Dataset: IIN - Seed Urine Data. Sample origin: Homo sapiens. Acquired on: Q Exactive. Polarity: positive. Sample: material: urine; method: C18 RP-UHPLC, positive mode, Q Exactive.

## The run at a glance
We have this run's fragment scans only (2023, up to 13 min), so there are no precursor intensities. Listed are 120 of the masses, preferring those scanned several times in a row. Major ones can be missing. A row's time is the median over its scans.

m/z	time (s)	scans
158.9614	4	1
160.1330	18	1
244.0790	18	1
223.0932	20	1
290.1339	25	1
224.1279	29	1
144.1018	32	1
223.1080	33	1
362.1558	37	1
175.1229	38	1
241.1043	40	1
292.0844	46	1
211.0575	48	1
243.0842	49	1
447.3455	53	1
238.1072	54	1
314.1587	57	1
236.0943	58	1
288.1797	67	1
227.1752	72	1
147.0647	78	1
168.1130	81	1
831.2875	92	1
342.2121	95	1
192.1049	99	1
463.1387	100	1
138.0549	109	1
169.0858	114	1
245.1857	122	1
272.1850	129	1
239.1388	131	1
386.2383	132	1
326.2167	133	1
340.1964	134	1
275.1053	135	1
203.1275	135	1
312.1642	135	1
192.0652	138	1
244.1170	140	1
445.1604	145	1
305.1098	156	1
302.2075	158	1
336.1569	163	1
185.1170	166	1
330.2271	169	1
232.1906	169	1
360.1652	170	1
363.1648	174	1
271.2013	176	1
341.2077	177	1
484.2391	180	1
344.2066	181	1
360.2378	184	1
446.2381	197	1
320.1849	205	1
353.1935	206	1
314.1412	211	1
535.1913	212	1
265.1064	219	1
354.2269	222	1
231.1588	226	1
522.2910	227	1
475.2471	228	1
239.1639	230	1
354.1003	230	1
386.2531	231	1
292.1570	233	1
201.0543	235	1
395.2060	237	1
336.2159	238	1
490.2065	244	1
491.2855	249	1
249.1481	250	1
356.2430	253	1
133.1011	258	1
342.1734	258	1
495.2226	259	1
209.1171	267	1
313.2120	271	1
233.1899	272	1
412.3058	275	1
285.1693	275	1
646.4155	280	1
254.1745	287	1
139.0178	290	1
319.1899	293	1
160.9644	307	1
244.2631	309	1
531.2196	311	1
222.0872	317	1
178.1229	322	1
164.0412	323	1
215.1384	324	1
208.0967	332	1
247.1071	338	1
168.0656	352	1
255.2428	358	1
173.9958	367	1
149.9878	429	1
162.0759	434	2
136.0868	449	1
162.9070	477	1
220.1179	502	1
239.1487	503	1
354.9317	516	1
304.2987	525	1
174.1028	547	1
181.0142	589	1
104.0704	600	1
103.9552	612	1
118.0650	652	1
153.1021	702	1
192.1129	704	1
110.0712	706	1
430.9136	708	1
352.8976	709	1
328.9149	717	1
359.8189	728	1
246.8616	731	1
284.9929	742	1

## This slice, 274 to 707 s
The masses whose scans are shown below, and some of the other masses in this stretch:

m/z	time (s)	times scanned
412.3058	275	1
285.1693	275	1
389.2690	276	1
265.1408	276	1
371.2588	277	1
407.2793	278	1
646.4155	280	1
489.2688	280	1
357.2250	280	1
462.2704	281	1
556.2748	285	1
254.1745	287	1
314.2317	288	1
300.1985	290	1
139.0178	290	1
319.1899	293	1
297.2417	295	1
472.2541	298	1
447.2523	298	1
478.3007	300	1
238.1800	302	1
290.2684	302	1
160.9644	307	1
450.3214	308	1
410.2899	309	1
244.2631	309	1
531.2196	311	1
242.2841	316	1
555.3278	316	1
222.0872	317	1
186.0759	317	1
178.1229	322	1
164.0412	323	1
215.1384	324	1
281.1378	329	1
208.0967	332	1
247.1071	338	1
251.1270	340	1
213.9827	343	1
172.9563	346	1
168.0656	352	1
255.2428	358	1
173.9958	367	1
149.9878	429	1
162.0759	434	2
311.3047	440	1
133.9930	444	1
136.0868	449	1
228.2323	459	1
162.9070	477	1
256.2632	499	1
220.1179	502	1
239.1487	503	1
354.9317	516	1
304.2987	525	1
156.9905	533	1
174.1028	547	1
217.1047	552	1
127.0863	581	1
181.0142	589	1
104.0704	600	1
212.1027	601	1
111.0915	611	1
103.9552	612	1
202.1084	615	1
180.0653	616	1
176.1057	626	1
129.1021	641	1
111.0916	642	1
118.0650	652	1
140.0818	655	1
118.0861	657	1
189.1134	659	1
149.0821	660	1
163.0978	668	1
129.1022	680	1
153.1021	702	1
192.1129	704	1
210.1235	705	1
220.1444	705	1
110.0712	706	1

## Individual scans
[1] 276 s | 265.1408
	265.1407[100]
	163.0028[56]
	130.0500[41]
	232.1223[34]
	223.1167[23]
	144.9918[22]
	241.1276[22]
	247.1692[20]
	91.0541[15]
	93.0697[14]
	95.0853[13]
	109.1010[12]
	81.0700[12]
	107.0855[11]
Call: Fragments with one fitting formula: 130.0500 C5H8NO3+, 109.1010 C8H13+, 107.0855 C8H11+, 95.0853 C7H11+, 93.0697 C7H9+, 81.0700 C6H9+.

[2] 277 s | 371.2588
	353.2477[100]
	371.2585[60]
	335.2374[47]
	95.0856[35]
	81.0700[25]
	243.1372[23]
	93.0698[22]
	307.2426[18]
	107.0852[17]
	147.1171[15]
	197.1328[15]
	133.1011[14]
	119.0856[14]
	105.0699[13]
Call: Ion formula C24H35O3+; adduct and structure open. Class: Steroids and steroid derivatives.
Peak formulas, by exact mass:
  371.2585 C24H35O3+ (precursor)
  353.2477 C24H33O2+
  335.2374 C24H31O+
  307.2426 C23H31+
  243.1372 C16H19O2+
  197.1328 C15H17+
  147.1171 C11H15+
  133.1011 C10H13+
  119.0856 C9H11+
  107.0852 C8H11+
  105.0699 C8H9+
  95.0856 C7H11+
  93.0698 C7H9+
  81.0700 C6H9+

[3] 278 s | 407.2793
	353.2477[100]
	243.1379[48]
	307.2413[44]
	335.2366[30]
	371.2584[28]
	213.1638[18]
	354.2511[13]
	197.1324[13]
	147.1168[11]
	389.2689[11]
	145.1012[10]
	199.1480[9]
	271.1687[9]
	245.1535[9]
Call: Putatively 3-alpha-7-beta-12-keto (C24H38O5, [M+H]+): CC(CCC(=O)O)C1CCC2C3C(O)CC4CC(O)CCC4(C)C3CC(=O)C12C. Belongs to Steroids and steroid derivatives.
Peak formulas, by exact mass:
  389.2689 C24H37O4+
  371.2584 C24H35O3+
  353.2477 C24H33O2+
  335.2366 C24H31O+
  307.2413 C23H31+
  245.1535 C16H21O2+
  213.1638 C16H21+
  199.1480 C15H19+
  197.1324 C15H17+
  147.1168 C11H15+
  145.1012 C11H13+

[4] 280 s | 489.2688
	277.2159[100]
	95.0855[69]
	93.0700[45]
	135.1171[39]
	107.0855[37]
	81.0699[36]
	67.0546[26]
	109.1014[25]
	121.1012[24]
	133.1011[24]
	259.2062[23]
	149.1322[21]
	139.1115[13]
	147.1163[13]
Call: Ion formula C24H41O10+; adduct and structure open.
Peak formulas, by exact mass:
  277.2159 C18H29O2+
  259.2062 C18H27O+
  149.1322 C11H17+
  147.1163 C11H15+
  139.1115 C9H15O+
  135.1171 C10H15+
  133.1011 C10H13+
  121.1012 C9H13+
  109.1014 C8H13+
  107.0855 C8H11+
  95.0855 C7H11+
  93.0700 C7H9+
  81.0699 C6H9+
  67.0546 C5H7+

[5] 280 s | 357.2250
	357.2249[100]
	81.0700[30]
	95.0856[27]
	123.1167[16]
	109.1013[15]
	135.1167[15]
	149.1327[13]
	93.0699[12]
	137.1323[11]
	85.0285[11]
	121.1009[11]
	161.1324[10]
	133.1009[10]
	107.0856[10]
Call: Formula C19H32O6 ([M+H]+), rings plus double bonds: 4. No structure assigned.
Peak formulas, by exact mass:
  357.2249 C19H33O6+ (precursor)
  161.1324 C12H17+
  149.1327 C11H17+
  137.1323 C10H17+
  135.1167 C10H15+
  133.1009 C10H13+
  123.1167 C9H15+
  121.1009 C9H13+
  109.1013 C8H13+
  107.0856 C8H11+
  95.0856 C7H11+
  93.0699 C7H9+
  85.0285 C4H5O2+
  81.0700 C6H9+

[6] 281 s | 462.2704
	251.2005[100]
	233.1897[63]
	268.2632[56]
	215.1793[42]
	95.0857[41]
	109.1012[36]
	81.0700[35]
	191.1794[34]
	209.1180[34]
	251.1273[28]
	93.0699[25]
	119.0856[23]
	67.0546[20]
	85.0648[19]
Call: Ion formula C22H40NO9+; adduct and structure open.
Peak formulas, by exact mass:
  268.2632 C17H34NO+
  251.2005 C16H27O2+
  251.1273 C14H19O4+
  233.1897 C16H25O+
  215.1793 C16H23+
  209.1180 C12H17O3+
  191.1794 C14H23+
  119.0856 C9H11+
  109.1012 C8H13+
  95.0857 C7H11+
  93.0699 C7H9+
  85.0648 C5H9O+
  81.0700 C6H9+
  67.0546 C5H7+

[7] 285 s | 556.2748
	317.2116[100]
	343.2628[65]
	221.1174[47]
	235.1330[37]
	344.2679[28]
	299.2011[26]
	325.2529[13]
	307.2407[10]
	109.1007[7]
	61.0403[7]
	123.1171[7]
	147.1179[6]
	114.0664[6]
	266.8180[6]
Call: Fragments with one fitting formula: 123.1171 C9H15+, 109.1007 C8H13+.

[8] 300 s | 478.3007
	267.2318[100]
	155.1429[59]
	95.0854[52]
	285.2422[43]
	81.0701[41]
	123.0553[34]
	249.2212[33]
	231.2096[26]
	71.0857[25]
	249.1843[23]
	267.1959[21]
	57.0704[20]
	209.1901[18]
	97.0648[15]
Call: Likely formula C23H40O9 ([M+NH4]+, ion C23H44NO9+).
Peak formulas, by exact mass:
  285.2422 C17H33O3+
  267.2318 C17H31O2+
  267.1959 C16H27O3+
  249.2212 C17H29O+
  249.1843 C16H25O2+
  231.2096 C17H27+
  209.1901 C14H25O+
  155.1429 C10H19O+
  97.0648 C6H9O+
  95.0854 C7H11+
  81.0701 C6H9+
  71.0857 C5H11+
  57.0704 C4H9+

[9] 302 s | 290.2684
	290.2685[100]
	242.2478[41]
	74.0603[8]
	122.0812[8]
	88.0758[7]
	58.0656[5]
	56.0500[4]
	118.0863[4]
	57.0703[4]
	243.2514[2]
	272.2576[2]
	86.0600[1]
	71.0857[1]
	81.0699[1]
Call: Likely formula C16H35NO3 ([M+H]+, ion C16H36NO3+).
Peak formulas, by exact mass:
  290.2685 C16H36NO3+ (precursor)
  272.2576 C16H34NO2+
  242.2478 C15H32NO+
  122.0812 C4H12NO3+
  118.0863 C5H12NO2+
  88.0758 C4H10NO+
  74.0603 C3H8NO+
  58.0656 C3H8N+
  57.0703 C4H9+
  56.0500 C3H6N+
Candidates for C16H35NO3 [M+H]+, with the chance of each:
  N,N-bis(2-hydroxyethyl)dodecan-1-amine oxide, CCCCCCCCCCCC[N+]([O-])(CCO)CCO (0.49)
  none of these (0.51)

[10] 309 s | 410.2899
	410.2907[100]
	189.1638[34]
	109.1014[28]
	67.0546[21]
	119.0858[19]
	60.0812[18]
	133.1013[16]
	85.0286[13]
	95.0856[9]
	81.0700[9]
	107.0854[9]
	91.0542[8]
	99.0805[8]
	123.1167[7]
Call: Ion formula C23H40NO5+; adduct and structure open.
Peak formulas, by exact mass:
  410.2907 C23H40NO5+ (precursor)
  189.1638 C14H21+
  133.1013 C10H13+
  123.1167 C9H15+
  119.0858 C9H11+
  109.1014 C8H13+
  107.0854 C8H11+
  99.0805 C6H11O+
  95.0856 C7H11+
  91.0542 C7H7+
  85.0286 C4H5O2+
  81.0700 C6H9+
  67.0546 C5H7+
  60.0812 C3H10N+

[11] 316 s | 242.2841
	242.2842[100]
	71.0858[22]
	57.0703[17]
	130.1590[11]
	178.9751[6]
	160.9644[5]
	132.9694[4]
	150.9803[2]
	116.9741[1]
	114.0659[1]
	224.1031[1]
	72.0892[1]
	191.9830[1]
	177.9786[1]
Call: Ion formula C16H36N+; adduct and structure open. Class: Organonitrogen compounds.
Peak formulas, by exact mass:
  242.2842 C16H36N+ (precursor)
  130.1590 C8H20N+
  71.0858 C5H11+
  57.0703 C4H9+

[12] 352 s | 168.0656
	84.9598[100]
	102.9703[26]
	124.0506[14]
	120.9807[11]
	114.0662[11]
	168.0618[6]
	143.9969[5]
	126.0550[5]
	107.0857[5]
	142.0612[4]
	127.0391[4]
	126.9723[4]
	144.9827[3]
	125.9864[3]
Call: Reads as calcium adduct ion (CaC2H14N3O3+).

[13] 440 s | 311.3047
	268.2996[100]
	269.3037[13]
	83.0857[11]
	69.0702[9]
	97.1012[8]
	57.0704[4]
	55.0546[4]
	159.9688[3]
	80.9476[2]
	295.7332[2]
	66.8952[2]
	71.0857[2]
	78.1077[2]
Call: Likely formula C19H38N2O ([M+H]+, ion C19H39N2O+).
Peak formulas, by exact mass:
  268.2996 C18H38N+
  97.1012 C7H13+
  83.0857 C6H11+
  69.0702 C5H9+
  57.0704 C4H9+
  55.0546 C4H7+

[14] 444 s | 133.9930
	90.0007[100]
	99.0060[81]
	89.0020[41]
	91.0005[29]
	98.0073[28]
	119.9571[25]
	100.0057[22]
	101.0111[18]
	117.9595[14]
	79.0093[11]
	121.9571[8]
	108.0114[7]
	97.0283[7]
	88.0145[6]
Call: Mass differences fit H2S to 100.0057.

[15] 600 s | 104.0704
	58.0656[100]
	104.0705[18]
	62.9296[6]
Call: Likely formula C4H9NO2 ([M+H]+, ion C4H10NO2+). Class: Carboxylic acids and derivatives.
Peak formulas, by exact mass:
  104.0705 C4H10NO2+ (precursor)
  58.0656 C3H8N+
Candidates for C4H9NO2 [M+H]+, with the chance of each:
  2-aminobutyric acid, CCC(N)C(=O)O (0.18)
  N-Ethylglycine, CCNCC(=O)O (0.04)
  Dimethylglycine, CN(C)CC(=O)O (0.04)
  none of these (0.74)

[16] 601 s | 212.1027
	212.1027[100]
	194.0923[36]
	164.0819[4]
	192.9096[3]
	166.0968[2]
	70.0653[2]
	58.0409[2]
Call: Likely formula C9H13N3O3 ([M+H]+, ion C9H14N3O3+).
Peak formulas, by exact mass:
  212.1027 C9H14N3O3+ (precursor)
  194.0923 C9H12N3O2+
  166.0968 C8H12N3O+
  164.0819 C8H10N3O+
  70.0653 C4H8N+

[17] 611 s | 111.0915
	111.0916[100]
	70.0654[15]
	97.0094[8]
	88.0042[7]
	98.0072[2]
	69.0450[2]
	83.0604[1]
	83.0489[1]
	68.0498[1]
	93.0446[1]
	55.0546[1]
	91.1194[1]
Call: Ion formula C6H11N2+; adduct and structure open.
Peak formulas, by exact mass:
  111.0916 C6H11N2+ (precursor)
  83.0604 C4H7N2+
  70.0654 C4H8N+
  69.0450 C3H5N2+
  68.0498 C4H6N+
  55.0546 C4H7+

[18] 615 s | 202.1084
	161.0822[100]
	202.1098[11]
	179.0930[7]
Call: Ion formula C10H12N5+; adduct and structure open.
Peak formulas, by exact mass:
  202.1098 C10H12N5+ (precursor)
  161.0822 C8H9N4+

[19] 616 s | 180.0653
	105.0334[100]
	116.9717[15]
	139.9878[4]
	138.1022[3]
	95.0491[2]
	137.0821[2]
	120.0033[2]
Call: Ion formula C9H10NO3+; adduct and structure open. Class: Benzene and substituted derivatives.
Peak formulas, by exact mass:
  105.0334 C7H5O+

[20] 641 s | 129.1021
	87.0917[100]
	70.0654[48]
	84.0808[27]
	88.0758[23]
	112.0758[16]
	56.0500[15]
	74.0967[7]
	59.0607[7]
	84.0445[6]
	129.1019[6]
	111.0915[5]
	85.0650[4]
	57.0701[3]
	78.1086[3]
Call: Likely formula C6H12N2O ([M+H]+, ion C6H13N2O+).
Peak formulas, by exact mass:
  129.1019 C6H13N2O+ (precursor)
  112.0758 C6H10NO+
  111.0915 C6H11N2+
  88.0758 C4H10NO+
  87.0917 C4H11N2+
  84.0808 C5H10N+
  84.0445 C4H6NO+
  74.0967 C4H12N+
  70.0654 C4H8N+
  59.0607 C2H7N2+
  56.0500 C3H6N+

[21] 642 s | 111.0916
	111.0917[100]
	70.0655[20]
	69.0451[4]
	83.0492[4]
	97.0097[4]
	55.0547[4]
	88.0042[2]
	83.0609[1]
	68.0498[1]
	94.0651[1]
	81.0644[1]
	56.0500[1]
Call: Ion formula C6H11N2+; adduct and structure open.
Peak formulas, by exact mass:
  111.0917 C6H11N2+ (precursor)
  94.0651 C6H8N+
  83.0609 C4H7N2+
  70.0655 C4H8N+
  69.0451 C3H5N2+
  68.0498 C4H6N+
  56.0500 C3H6N+
  55.0547 C4H7+

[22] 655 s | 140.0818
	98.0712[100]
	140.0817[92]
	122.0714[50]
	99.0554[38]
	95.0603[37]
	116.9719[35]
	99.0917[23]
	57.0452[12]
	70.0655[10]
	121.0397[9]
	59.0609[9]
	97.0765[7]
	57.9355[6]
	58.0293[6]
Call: Ion formula C6H10N3O+; adduct and structure open. Class: Organonitrogen compounds.
Peak formulas, by exact mass:
  140.0817 C6H10N3O+ (precursor)
  122.0714 C6H8N3+
  99.0554 C4H7N2O+
  98.0712 C4H8N3+
  97.0765 C5H9N2+
  95.0603 C5H7N2+
  70.0655 C4H8N+
  59.0609 C2H7N2+
  58.0293 C2H4NO+
  57.0452 C2H5N2+

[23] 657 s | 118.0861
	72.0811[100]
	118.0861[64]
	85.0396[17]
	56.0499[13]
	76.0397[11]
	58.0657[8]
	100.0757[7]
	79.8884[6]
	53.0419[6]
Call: Ion formula C5H12NO2+; adduct and structure open. Class: Carboxylic acids and derivatives.
Peak formulas, by exact mass:
  118.0861 C5H12NO2+ (precursor)
  100.0757 C5H10NO+
  76.0397 C2H6NO2+
  72.0811 C4H10N+
  58.0657 C3H8N+
  56.0499 C3H6N+

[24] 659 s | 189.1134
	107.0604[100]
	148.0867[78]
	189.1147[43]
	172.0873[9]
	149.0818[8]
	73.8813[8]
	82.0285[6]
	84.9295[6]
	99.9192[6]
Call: Ion formula C10H13N4+; adduct and structure open.
Peak formulas, by exact mass:
  189.1147 C10H13N4+ (precursor)
  172.0873 C10H10N3+
  149.0818 C7H9N4+
  148.0867 C8H10N3+
  107.0604 C6H7N2+

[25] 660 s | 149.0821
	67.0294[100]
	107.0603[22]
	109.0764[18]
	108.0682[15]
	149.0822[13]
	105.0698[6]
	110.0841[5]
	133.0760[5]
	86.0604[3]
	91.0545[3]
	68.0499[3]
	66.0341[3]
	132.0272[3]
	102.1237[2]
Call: Ion formula C7H9N4+; adduct and structure open.
Peak formulas, by exact mass:
  149.0822 C7H9N4+ (precursor)
  109.0764 C6H9N2+
  108.0682 C6H8N2+•
  107.0603 C6H7N2+
  67.0294 C3H3N2+

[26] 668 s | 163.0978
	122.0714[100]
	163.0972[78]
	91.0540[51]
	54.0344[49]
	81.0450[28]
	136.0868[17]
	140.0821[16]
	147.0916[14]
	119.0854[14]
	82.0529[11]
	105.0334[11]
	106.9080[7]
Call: Ion formula C8H11N4+; adduct and structure open.
Peak formulas, by exact mass:
  163.0972 C8H11N4+ (precursor)
  136.0868 C7H10N3+
  122.0714 C6H8N3+
  81.0450 C4H5N2+
  54.0344 C3H4N+

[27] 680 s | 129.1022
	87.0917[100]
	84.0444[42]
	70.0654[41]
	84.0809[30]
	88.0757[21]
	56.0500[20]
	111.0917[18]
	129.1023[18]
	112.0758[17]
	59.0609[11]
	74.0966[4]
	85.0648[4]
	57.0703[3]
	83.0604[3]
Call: Likely formula C6H12N2O ([M+H]+, ion C6H13N2O+).
Peak formulas, by exact mass:
  129.1023 C6H13N2O+ (precursor)
  112.0758 C6H10NO+
  111.0917 C6H11N2+
  88.0757 C4H10NO+
  87.0917 C4H11N2+
  85.0648 C5H9O+
  84.0809 C5H10N+
  84.0444 C4H6NO+
  74.0966 C4H12N+
  70.0654 C4H8N+
  59.0609 C2H7N2+
  56.0500 C3H6N+

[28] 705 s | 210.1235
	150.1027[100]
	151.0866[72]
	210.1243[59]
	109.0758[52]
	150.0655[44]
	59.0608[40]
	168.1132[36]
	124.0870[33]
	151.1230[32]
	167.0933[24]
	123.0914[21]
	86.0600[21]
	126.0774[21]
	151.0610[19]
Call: Likely formula C10H15N3O2 ([M+H]+, ion C10H16N3O2+).
Peak formulas, by exact mass:
  210.1243 C10H16N3O2+ (precursor)
  168.1132 C8H14N3O+
  167.0933 C9H13NO2+•
  151.1230 C9H15N2+
  151.0866 C8H11N2O+
  150.1027 C8H12N3+
  150.0655 C7H8N3O+
  124.0870 C6H10N3+
  123.0914 C7H11N2+
  109.0758 C6H9N2+
  86.0600 C4H8NO+
  59.0608 C2H7N2+

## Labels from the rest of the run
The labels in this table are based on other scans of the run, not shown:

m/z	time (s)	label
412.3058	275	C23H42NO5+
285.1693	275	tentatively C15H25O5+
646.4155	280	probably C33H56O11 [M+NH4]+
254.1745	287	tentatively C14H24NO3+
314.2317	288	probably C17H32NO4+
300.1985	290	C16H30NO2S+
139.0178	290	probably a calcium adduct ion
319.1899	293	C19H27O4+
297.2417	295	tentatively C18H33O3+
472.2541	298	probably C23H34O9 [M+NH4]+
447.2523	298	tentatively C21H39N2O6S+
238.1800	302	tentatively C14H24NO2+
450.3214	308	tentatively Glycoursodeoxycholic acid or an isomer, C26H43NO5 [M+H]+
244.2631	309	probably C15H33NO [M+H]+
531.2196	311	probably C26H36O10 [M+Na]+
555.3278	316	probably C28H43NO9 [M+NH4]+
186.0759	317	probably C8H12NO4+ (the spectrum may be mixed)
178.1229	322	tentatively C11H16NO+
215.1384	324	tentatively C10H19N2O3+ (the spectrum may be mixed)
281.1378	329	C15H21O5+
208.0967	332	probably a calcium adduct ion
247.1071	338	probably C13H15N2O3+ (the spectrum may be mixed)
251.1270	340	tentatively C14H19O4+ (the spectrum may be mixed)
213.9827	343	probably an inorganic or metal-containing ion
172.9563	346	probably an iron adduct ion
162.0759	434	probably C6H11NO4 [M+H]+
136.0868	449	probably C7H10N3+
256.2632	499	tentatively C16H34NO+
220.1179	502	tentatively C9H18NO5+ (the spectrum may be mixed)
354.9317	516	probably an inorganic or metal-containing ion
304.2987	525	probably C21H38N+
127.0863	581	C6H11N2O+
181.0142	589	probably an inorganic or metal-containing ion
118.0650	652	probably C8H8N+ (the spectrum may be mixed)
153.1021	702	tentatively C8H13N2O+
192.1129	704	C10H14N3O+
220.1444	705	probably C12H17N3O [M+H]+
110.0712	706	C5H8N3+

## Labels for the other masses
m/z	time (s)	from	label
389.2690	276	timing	probably [M+H-H2O]+ of the molecule that gives 407.2793 (putatively 3-alpha-7-beta-12-keto)
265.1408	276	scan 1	not assigned
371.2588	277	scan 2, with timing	probably [M+H-2H2O]+ of the molecule that gives 407.2793 (putatively 3-alpha-7-beta-12-keto)
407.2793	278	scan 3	putatively 3-alpha-7-beta-12-keto, C24H38O5 [M+H]+
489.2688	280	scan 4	C24H41O10+
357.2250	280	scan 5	probably C19H32O6 [M+H]+
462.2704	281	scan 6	C22H40NO9+
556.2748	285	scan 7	not assigned
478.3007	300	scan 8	probably C23H40O9 [M+NH4]+
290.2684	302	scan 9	probably C16H35NO3 [M+H]+
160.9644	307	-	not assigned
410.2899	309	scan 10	C23H40NO5+
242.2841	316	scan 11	C16H36N+
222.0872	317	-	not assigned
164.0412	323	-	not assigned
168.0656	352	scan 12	probably a calcium adduct ion
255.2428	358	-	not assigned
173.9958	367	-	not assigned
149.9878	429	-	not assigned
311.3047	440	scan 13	probably C19H38N2O [M+H]+
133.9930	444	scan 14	not assigned
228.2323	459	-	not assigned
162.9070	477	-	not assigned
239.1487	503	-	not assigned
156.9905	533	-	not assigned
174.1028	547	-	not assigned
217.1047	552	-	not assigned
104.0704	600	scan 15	probably C4H9NO2 [M+H]+
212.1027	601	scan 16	probably C9H13N3O3 [M+H]+
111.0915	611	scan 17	C6H11N2+
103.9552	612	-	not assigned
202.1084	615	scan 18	C10H12N5+
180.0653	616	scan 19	C9H10NO3+
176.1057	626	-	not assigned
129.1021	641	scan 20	probably C6H12N2O [M+H]+
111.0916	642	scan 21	C6H11N2+
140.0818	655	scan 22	C6H10N3O+
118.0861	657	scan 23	C5H12NO2+
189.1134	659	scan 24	C10H13N4+
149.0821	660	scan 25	C7H9N4+
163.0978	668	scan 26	C8H11N4+
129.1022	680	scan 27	probably C6H12N2O [M+H]+
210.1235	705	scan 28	probably C10H15N3O2 [M+H]+

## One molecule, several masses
- At 278 s, 3 masses probably come from one molecule, putatively 3-alpha-7-beta-12-keto (C24H38O5): 407.2793 [M+H]+, 389.2690 [M+H-H2O]+ and 371.2588 [M+H-2H2O]+.